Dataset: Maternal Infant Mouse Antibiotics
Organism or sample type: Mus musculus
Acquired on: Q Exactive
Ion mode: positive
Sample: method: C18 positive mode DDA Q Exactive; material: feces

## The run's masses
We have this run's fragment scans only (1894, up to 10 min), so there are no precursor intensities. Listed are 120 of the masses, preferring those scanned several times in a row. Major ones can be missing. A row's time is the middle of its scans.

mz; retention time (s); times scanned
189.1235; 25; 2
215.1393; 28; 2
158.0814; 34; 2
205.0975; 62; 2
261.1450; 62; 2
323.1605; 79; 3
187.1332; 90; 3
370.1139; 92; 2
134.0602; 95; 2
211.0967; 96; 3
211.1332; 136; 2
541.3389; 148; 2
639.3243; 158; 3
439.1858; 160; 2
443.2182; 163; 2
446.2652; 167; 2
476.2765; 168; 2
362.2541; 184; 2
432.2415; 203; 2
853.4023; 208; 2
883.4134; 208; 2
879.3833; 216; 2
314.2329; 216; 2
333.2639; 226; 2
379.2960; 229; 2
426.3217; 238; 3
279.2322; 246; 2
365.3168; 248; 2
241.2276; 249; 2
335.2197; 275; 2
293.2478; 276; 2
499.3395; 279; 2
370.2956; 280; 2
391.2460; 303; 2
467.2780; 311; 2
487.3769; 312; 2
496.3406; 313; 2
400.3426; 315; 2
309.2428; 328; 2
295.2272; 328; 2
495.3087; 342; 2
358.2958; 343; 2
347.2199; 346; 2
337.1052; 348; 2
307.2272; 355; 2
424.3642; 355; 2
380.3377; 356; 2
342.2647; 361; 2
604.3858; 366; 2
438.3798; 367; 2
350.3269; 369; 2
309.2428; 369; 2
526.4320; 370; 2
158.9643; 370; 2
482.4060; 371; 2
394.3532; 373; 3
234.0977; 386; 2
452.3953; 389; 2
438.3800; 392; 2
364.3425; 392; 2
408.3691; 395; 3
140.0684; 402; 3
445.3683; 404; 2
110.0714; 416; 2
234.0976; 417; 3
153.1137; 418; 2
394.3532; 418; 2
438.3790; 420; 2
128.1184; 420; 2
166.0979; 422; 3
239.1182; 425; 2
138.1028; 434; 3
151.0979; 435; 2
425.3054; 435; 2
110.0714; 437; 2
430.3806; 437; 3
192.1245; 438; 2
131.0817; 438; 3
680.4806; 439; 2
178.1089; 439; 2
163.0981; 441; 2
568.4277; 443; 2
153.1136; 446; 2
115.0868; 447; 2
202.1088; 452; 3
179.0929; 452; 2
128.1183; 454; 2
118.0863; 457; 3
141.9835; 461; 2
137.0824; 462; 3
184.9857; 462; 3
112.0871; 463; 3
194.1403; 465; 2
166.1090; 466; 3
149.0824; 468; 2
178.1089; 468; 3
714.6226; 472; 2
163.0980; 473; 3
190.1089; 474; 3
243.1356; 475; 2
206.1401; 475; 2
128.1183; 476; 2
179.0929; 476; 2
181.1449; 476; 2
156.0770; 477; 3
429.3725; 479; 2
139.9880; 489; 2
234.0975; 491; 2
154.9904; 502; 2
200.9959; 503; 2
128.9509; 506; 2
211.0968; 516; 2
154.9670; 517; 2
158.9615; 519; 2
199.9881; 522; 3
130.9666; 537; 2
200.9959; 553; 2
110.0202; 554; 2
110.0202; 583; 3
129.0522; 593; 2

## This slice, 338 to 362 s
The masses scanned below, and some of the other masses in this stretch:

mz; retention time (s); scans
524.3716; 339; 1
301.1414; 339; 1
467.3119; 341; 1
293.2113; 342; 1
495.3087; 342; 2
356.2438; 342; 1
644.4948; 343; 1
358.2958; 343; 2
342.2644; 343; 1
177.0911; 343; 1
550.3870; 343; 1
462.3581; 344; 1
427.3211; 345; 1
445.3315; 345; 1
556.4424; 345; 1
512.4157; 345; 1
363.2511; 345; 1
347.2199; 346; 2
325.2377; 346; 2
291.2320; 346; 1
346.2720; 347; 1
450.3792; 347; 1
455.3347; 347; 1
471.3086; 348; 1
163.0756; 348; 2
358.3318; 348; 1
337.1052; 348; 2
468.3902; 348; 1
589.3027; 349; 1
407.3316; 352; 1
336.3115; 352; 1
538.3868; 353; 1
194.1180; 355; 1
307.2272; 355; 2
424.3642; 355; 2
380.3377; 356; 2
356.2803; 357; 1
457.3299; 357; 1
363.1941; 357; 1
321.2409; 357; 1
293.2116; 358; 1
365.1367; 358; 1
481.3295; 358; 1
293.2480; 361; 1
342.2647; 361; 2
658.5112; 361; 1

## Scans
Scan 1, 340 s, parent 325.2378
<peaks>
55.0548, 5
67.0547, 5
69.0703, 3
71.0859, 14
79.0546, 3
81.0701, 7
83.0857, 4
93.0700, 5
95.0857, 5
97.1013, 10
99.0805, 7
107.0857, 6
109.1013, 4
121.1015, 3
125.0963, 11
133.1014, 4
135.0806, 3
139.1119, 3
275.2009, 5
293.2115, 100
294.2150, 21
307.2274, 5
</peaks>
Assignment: Tentatively the lipid FA 18:3;O2 methyl ester (C19H32O4, [M+H]+).
Annotated peaks:
m/z 55.0548 C4H7+
m/z 67.0547 C5H7+
m/z 71.0859 C5H11+
m/z 81.0701 C6H9+
m/z 93.0700 C7H9+
m/z 95.0857 C7H11+
m/z 97.1013 C7H13+
m/z 99.0805 C6H11O+
m/z 107.0857 C8H11+
m/z 125.0963 C8H13O+
m/z 275.2009 C18H27O2+
m/z 293.2115 C18H29O3+ loss of CH4O
m/z 307.2274 C19H31O3+ loss of H2O

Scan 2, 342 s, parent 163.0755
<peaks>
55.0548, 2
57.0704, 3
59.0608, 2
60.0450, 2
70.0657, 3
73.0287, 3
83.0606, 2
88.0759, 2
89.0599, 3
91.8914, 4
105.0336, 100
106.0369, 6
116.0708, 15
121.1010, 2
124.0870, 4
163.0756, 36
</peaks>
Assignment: Likely formula C10H10O2 ([M+H]+, ion C10H11O2+). A better scan would help confirm this.
Annotated peaks:
m/z 105.0336 C7H5O+ loss of C3H6O
m/z 163.0756 C10H11O2+ (precursor)
Structure candidates for C10H10O2 [M+H]+, most likely first:
Benzoylacetone, CC(=O)CC(=O)c1ccccc1: 0.34
1-(7-methoxycyclohepta-1,3,4,6-tetraen-1-yl)ethanone, COC1=CC=C=CC=C1C(C)=O: 0.12
Allyl benzoate, C=CCOC(=O)c1ccccc1: 0.10
something else: 0.44

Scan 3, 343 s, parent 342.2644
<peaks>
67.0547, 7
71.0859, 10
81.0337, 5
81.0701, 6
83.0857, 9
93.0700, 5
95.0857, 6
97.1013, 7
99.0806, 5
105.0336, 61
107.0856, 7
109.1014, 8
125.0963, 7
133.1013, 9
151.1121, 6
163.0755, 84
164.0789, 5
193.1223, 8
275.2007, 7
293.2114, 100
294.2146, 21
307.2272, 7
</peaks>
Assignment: Comes out with scan 1, and the two masses fit one molecule, C19H32O4, as [M+H]+ there and [M+NH4]+ here. Tentatively the lipid FA 19:3;O2 (C19H32O4, [M+NH4]+).
Annotated peaks:
m/z 67.0547 C5H7+
m/z 71.0859 C5H11+
m/z 81.0337 C5H5O+
m/z 81.0701 C6H9+
m/z 83.0857 C6H11+
m/z 93.0700 C7H9+
m/z 95.0857 C7H11+
m/z 97.1013 C7H13+
m/z 99.0806 C6H11O+
m/z 105.0336 C7H5O+
m/z 107.0856 C8H11+
m/z 109.1014 C8H13+
m/z 125.0963 C8H13O+
m/z 133.1013 C10H13+
m/z 151.1121 C10H15O+
m/z 163.0755 C10H11O2+
m/z 275.2007 C18H27O2+
m/z 293.2114 C18H29O3+
m/z 307.2272 C19H31O3+ loss of H2O + NH3

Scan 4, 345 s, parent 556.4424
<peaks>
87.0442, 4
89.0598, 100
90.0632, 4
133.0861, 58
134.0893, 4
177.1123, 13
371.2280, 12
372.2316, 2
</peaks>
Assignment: [M+NH4]+ of C28H58O9; probably Octaethylene glycol monododecyl ether, CCCCCCCCCCCCOCCOCCOCCOCCOCCOCCOCCOCCO or a near isomer.
Annotated peaks:
m/z 89.0598 C4H9O2+
m/z 133.0861 C6H13O3+
m/z 177.1123 C8H17O4+
m/z 371.2280 C16H35O9+

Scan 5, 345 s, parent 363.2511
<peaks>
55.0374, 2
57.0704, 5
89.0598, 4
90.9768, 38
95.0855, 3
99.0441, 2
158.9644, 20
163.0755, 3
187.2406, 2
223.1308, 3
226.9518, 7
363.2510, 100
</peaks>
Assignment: Ion formula C20H36NaO4+; adduct and structure open.

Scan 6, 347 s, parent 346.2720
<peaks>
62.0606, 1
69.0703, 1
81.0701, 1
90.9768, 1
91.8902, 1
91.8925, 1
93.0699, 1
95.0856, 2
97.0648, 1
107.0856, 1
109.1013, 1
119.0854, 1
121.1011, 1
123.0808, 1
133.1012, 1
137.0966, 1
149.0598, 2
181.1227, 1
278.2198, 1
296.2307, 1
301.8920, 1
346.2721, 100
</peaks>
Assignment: Ion formula C20H37NNaO2+; adduct and structure open. This ion alone may not settle the call.
Annotated peaks:
m/z 62.0606 C2H8NO+
m/z 69.0703 C5H9+
m/z 81.0701 C6H9+
m/z 93.0699 C7H9+
m/z 95.0856 C7H11+
m/z 97.0648 C6H9O+
m/z 107.0856 C8H11+
m/z 109.1013 C8H13+
m/z 119.0854 C9H11+
m/z 121.1011 C9H13+
m/z 123.0808 C8H11O+
m/z 133.1012 C10H13+
m/z 137.0966 C9H13O+
m/z 181.1227 C11H17O2+
m/z 346.2721 C20H37NNaO2+ (precursor)

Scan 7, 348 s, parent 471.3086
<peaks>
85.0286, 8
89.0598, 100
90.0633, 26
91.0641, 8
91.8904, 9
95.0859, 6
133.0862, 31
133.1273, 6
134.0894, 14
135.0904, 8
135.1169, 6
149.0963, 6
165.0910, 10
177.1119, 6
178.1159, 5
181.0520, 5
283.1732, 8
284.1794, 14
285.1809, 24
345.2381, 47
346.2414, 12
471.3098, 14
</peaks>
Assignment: By mass alone: 149.0963 C10H13O+, 135.1169 C10H15+, 133.0862 C6H13O3+, 95.0859 C7H11+, 89.0598 C4H9O2+, 85.0286 C4H5O2+. Possible markers: 133.0862 (polyethylene glycol unit), 89.0598 (polyethylene glycol unit). Formula: undetermined. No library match.

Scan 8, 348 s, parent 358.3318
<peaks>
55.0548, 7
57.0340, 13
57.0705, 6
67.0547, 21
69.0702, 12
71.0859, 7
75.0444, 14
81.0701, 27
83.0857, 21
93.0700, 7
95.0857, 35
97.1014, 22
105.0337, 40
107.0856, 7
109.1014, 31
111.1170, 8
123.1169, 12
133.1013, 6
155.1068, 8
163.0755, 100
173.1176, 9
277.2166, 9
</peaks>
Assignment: Likely formula C21H40O3 ([M+NH4]+, ion C21H44NO3+).
Annotated peaks:
m/z 55.0548 C4H7+
m/z 57.0340 C3H5O+
m/z 57.0705 C4H9+
m/z 67.0547 C5H7+
m/z 69.0702 C5H9+
m/z 71.0859 C5H11+
m/z 75.0444 C3H7O2+
m/z 81.0701 C6H9+
m/z 83.0857 C6H11+
m/z 93.0700 C7H9+
m/z 95.0857 C7H11+
m/z 97.1014 C7H13+
m/z 107.0856 C8H11+
m/z 109.1014 C8H13+
m/z 111.1170 C8H15+
m/z 123.1169 C9H15+
m/z 133.1013 C10H13+
m/z 155.1068 C9H15O2+
m/z 173.1176 C9H17O3+

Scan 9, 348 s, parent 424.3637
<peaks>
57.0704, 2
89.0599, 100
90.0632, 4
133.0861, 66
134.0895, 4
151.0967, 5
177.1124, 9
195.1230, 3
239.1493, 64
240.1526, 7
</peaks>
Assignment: [M+NH4]+ of C22H46O6; probably Laureth-5, CCCCCCCCCCCCOCCOCCOCCOCCOCCO or a near isomer. Likely class: Organooxygen compounds.
Annotated peaks:
m/z 151.0967 C6H15O4+
m/z 239.1493 C10H23O6+
Structure candidates for C22H46O6 [M+NH4]+, most likely first:
Laureth-5, CCCCCCCCCCCCOCCOCCOCCOCCOCCO: 0.49
CCCCCCCCCCC(C)OCCOCCOCCOCCOCCO: 0.17
CCCCCCCCCC(CC)OCCOCCOCCOCCOCCO: 0.09
CCCCCCCC(CCCC)OCCOCCOCCOCCOCCO: 0.04
something else: 0.21

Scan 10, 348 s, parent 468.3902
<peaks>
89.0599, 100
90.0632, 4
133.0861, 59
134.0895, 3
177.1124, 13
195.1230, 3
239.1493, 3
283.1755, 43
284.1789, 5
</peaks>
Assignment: Likely formula C24H50O7 ([M+NH4]+, ion C24H54NO7+).
Annotated peaks:
m/z 283.1755 C12H27O7+
Structure candidates for C24H50O7 [M+NH4]+, most likely first:
Hexaethylene glycol monododecyl ether, CCCCCCCCCCCCOCCOCCOCCOCCOCCOCCO: 0.38
CCCCCCCCCCC(C)OCCOCCOCCOCCOCCOCCO (in silico): 0.05
something else: 0.57

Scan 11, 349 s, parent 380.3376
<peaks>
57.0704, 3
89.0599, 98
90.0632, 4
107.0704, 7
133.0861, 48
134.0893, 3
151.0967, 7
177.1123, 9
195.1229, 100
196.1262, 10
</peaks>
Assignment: [M+NH4]+ of C20H42O5; a weak lead is 3,6,9,12-Tetraoxatetracosan-1-ol, CCCCCCCCCCCCOCCOCCOCCOCCO or something close to it.
Annotated peaks:
m/z 107.0704 C4H11O3+
m/z 151.0967 C6H15O4+
m/z 195.1229 C8H19O5+

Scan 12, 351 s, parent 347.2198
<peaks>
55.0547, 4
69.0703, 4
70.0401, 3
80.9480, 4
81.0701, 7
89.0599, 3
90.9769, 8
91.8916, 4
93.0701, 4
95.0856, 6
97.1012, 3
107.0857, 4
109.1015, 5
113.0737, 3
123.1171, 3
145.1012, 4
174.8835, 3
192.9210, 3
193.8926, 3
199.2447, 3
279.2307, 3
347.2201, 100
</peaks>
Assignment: Appears at about the same time as scan 1, and the two masses fit one molecule, C19H32O4, as [M+H]+ there and [M+Na]+ here. The ion is then C19H32NaO4+.
Annotated peaks:
m/z 55.0547 C4H7+
m/z 69.0703 C5H9+
m/z 81.0701 C6H9+
m/z 93.0701 C7H9+
m/z 95.0856 C7H11+
m/z 97.1012 C7H13+
m/z 107.0857 C8H11+
m/z 109.1015 C8H13+
m/z 123.1171 C9H15+
m/z 145.1012 C11H13+
m/z 347.2201 C19H32NaO4+ (precursor)

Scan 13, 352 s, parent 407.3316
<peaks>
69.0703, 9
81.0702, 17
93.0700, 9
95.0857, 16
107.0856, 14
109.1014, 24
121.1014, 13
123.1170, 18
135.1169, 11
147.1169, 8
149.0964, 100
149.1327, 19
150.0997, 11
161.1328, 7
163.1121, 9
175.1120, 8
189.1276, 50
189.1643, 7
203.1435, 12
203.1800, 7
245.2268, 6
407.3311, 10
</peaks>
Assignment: Best ion formula, uncertain: C29H43O+. This ion alone may not settle the call.
Annotated peaks:
m/z 69.0703 C5H9+
m/z 81.0702 C6H9+
m/z 93.0700 C7H9+
m/z 95.0857 C7H11+
m/z 107.0856 C8H11+
m/z 109.1014 C8H13+
m/z 121.1014 C9H13+
m/z 123.1170 C9H15+
m/z 135.1169 C10H15+
m/z 147.1169 C11H15+
m/z 149.0964 C10H13O+
m/z 149.1327 C11H17+
m/z 161.1328 C12H17+
m/z 163.1121 C11H15O+
m/z 175.1120 C12H15O+
m/z 189.1276 C13H17O+
m/z 189.1643 C14H21+
m/z 203.1435 C14H19O+
m/z 203.1800 C15H23+
m/z 245.2268 C18H29+
m/z 407.3311 C29H43O+ (precursor)

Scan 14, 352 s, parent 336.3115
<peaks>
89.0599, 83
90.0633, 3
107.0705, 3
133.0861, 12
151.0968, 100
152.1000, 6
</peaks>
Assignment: [M+NH4]+ of C18H38O4; probably Triethylene Glycol Monododecyl Ether, CCCCCCCCCCCCOCCOCCOCCO or a near isomer. Likely class: Organooxygen compounds.
Annotated peaks:
m/z 151.0968 C6H15O4+

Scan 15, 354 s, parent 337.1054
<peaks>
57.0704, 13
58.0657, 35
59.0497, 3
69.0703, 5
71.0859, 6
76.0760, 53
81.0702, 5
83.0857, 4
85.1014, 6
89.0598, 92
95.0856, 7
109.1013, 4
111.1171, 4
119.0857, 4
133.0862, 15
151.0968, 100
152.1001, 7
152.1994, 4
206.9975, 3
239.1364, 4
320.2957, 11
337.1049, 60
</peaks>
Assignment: Ion formula C18H18NaO5+; adduct and structure open. This ion alone may not settle the call.

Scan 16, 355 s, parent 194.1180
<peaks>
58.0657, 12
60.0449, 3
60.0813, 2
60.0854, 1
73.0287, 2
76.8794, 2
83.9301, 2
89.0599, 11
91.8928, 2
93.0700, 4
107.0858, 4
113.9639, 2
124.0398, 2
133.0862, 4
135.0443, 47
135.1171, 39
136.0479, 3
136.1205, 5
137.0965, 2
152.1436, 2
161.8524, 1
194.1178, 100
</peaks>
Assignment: Best ion formula, uncertain: C11H16NO2+.
Annotated peaks:
m/z 58.0657 C3H8N+
m/z 60.0449 C2H6NO+
m/z 60.0813 C3H10N+
m/z 73.0287 C3H5O2+
m/z 93.0700 C7H9+
m/z 107.0858 C8H11+ loss of C3H5NO2
m/z 135.0443 C8H7O2+ loss of C3H9N
m/z 135.1171 C10H15+ loss of CHNO2
m/z 194.1178 C11H16NO2+ (precursor)

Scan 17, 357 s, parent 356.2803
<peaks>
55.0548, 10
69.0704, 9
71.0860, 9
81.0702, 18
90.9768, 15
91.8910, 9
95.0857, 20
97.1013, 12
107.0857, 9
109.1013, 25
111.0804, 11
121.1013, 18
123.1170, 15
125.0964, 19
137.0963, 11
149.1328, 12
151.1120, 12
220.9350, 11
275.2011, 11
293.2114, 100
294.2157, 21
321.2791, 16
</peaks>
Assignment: Best ion formula, uncertain: C20H38NO4+.
Annotated peaks:
m/z 55.0548 C4H7+
m/z 69.0704 C5H9+
m/z 71.0860 C5H11+
m/z 81.0702 C6H9+
m/z 95.0857 C7H11+
m/z 97.1013 C7H13+
m/z 107.0857 C8H11+
m/z 109.1013 C8H13+
m/z 111.0804 C7H11O+
m/z 121.1013 C9H13+
m/z 123.1170 C9H15+
m/z 125.0964 C8H13O+
m/z 137.0963 C9H13O+
m/z 149.1328 C11H17+
m/z 151.1120 C10H15O+
m/z 275.2011 C18H27O2+
m/z 293.2114 C18H29O3+

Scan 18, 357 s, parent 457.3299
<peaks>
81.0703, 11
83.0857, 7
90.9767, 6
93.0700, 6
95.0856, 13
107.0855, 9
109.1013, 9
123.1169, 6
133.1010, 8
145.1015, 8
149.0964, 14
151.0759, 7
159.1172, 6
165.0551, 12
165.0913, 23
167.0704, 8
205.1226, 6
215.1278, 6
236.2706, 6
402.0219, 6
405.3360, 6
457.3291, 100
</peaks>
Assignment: By mass alone: 165.0913 C10H13O2+, 159.1172 C12H15+, 151.0759 C9H11O2+, 149.0964 C10H13O+, 145.1015 C11H13+, 133.1010 C10H13+, 123.1169 C9H15+, 109.1013 C8H13+, 107.0855 C8H11+, 95.0856 C7H11+, 93.0700 C7H9+, 83.0857 C6H11+, 81.0703 C6H9+. Formula: undetermined. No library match.

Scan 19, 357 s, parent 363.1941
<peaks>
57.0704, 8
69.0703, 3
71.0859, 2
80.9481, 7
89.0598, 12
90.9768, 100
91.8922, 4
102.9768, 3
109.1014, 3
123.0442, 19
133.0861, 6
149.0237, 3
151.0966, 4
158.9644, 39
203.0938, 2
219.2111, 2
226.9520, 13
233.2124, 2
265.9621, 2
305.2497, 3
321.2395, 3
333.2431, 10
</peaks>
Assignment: Best ion formula, uncertain: C19H32KO4+. This ion alone may not settle the call. Much of the strong signal is not assigned to this ion.

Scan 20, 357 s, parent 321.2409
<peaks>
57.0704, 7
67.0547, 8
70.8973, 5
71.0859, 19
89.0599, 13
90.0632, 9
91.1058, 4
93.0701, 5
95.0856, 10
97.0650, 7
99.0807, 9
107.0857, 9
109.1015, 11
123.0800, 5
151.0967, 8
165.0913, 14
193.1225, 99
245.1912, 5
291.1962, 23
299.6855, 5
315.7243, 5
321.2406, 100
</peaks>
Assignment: Best ion formula, uncertain: C18H34NaO3+.

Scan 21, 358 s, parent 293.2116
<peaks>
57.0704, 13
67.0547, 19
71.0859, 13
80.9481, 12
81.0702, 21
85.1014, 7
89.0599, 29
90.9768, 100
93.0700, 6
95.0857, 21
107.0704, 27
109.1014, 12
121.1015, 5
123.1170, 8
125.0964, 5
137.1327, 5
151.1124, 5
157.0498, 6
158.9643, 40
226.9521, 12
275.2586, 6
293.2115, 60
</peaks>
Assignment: Ion formula C18H29O3+; adduct and structure open. A better scan would help confirm this.

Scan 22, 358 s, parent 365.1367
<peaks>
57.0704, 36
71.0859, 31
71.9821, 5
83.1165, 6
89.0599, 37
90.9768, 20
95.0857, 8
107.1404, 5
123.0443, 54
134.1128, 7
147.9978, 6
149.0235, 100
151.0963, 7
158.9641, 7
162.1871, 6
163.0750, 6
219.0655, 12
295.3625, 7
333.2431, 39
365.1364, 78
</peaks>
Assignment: [M+Na]+ of C20H22O5; probably Di(propylene glycol) dibenzoate, CC(COCC(C)OC(=O)c1ccccc1)OC(=O)c1ccccc1 or a near isomer. This ion alone may not settle the call.
Annotated peaks:
m/z 57.0704 C4H9+
m/z 71.0859 C5H11+
m/z 95.0857 C7H11+
m/z 123.0443 C7H7O2+
m/z 149.0235 C8H5O3+
m/z 151.0963 C6H15O4+
m/z 163.0750 C10H11O2+
m/z 219.0655 C12H11O4+
m/z 365.1364 C20H22NaO5+ (precursor)

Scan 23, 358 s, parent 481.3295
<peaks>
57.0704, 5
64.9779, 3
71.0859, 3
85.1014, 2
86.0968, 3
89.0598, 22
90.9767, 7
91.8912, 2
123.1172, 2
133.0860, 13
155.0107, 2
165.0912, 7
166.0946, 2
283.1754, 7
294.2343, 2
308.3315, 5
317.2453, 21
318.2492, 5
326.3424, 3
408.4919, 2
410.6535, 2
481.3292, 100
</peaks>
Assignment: By mass alone: 165.0912 C10H13O2+, 133.0860 C6H13O3+, 123.1172 C9H15+, 89.0598 C4H9O2+, 86.0968 C5H12N+, 85.1014 C6H13+, 71.0859 C5H11+, 57.0704 C4H9+. Possible markers: 133.0860 (polyethylene glycol unit), 89.0598 (polyethylene glycol unit). Formula: undetermined. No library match.

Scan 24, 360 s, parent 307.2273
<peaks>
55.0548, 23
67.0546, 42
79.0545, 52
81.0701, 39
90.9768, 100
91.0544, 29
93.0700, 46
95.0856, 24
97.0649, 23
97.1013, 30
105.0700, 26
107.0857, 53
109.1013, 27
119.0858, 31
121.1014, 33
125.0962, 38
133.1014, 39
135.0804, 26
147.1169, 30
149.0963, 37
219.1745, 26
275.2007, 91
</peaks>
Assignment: Ion formula C19H31O3+; adduct and structure open.
Annotated peaks:
m/z 55.0548 C4H7+
m/z 67.0546 C5H7+
m/z 79.0545 C6H7+
m/z 81.0701 C6H9+
m/z 91.0544 C7H7+
m/z 93.0700 C7H9+
m/z 95.0856 C7H11+
m/z 97.0649 C6H9O+
m/z 97.1013 C7H13+
m/z 105.0700 C8H9+
m/z 107.0857 C8H11+
m/z 109.1013 C8H13+
m/z 119.0858 C9H11+
m/z 121.1014 C9H13+
m/z 125.0962 C8H13O+
m/z 133.1014 C10H13+
m/z 135.0804 C9H11O+
m/z 147.1169 C11H15+
m/z 149.0963 C10H13O+
m/z 219.1745 C15H23O+ loss of C4H8O2
m/z 275.2007 C18H27O2+ loss of CH4O

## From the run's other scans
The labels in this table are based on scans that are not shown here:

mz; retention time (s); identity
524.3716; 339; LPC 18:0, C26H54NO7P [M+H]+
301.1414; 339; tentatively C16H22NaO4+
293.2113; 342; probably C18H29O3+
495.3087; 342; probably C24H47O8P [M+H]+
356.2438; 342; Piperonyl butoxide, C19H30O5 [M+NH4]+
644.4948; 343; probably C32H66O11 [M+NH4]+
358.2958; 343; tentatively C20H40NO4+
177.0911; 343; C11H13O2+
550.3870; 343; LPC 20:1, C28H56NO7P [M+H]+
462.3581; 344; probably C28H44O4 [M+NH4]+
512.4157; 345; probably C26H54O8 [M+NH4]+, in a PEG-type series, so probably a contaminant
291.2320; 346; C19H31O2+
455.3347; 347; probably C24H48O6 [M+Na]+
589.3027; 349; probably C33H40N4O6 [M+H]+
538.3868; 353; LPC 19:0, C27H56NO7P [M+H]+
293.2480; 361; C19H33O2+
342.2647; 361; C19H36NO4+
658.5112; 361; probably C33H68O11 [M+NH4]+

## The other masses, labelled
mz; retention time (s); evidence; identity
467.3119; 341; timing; probably [M+Na]+ of the molecule that gives 462.3581 (C28H44O4)
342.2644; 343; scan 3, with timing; probably [M+NH4]+ of the molecule that gives 325.2377 (tentatively FA 18:3;O2 methyl ester)
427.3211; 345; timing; probably [M+H-H2O]+ of the molecule that gives 462.3581 (C28H44O4)
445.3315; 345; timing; probably [M+H]+ of the molecule that gives 462.3581 (C28H44O4)
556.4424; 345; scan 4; likely Octaethylene glycol monododecyl ether or an isomer, C28H58O9 [M+NH4]+, usually a lab contaminant
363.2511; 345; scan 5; probably C20H36NaO4+
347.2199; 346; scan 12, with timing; probably [M+Na]+ of the molecule that gives 325.2377 (tentatively FA 18:3;O2 methyl ester)
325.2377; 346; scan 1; tentatively FA 18:3;O2 methyl ester, C19H32O4 [M+H]+
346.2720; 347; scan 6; probably C20H37NNaO2+
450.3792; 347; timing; probably [M+NH4]+ of the molecule that gives 455.3347 (C24H48O6)
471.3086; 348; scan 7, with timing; probably [M+K]+ of the molecule that gives 455.3347 (C24H48O6)
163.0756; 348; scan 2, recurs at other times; probably C10H10O2 [M+H]+ (perhaps background, or a peak's tail)
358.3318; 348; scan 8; probably C21H40O3 [M+NH4]+
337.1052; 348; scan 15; probably C18H18NaO5+
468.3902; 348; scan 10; probably C24H50O7 [M+NH4]+, in a PEG-type series, so probably a contaminant
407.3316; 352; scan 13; tentatively C29H43O+
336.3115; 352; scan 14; likely Triethylene Glycol Monododecyl Ether or an isomer, C18H38O4 [M+NH4]+, usually a lab contaminant
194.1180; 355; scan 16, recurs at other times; tentatively C11H16NO2+ (perhaps background, or a peak's tail)
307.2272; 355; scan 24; C19H31O3+
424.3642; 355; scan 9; likely Laureth-5 or an isomer, C22H46O6 [M+NH4]+, usually a lab contaminant
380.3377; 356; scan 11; tentatively 3,6,9,12-Tetraoxatetracosan-1-ol or an isomer, C20H42O5 [M+NH4]+, usually a lab contaminant
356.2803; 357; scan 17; tentatively C20H38NO4+
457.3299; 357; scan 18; unassigned
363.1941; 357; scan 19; tentatively C19H32KO4+ (the spectrum may be mixed)
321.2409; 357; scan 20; tentatively C18H34NaO3+
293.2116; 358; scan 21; probably C18H29O3+
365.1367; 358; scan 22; likely Di(propylene glycol) dibenzoate or an isomer, C20H22O5 [M+Na]+, usually a lab contaminant
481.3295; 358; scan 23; unassigned

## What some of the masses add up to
- At 344 s, 4 masses probably come from one molecule, C28H44O4: 462.3581 [M+NH4]+, 445.3315 [M+H]+, 467.3119 [M+Na]+ and 427.3211 [M+H-H2O]+.
- At 346 s, 3 masses probably come from one molecule, tentatively FA 18:3;O2 methyl ester (C19H32O4): 325.2377 [M+H]+, 347.2199 [M+Na]+ and 342.2644 [M+NH4]+.
- At 347 s, 3 masses probably come from one molecule, C24H48O6: 455.3347 [M+Na]+, 450.3792 [M+NH4]+ and 471.3086 [M+K]+.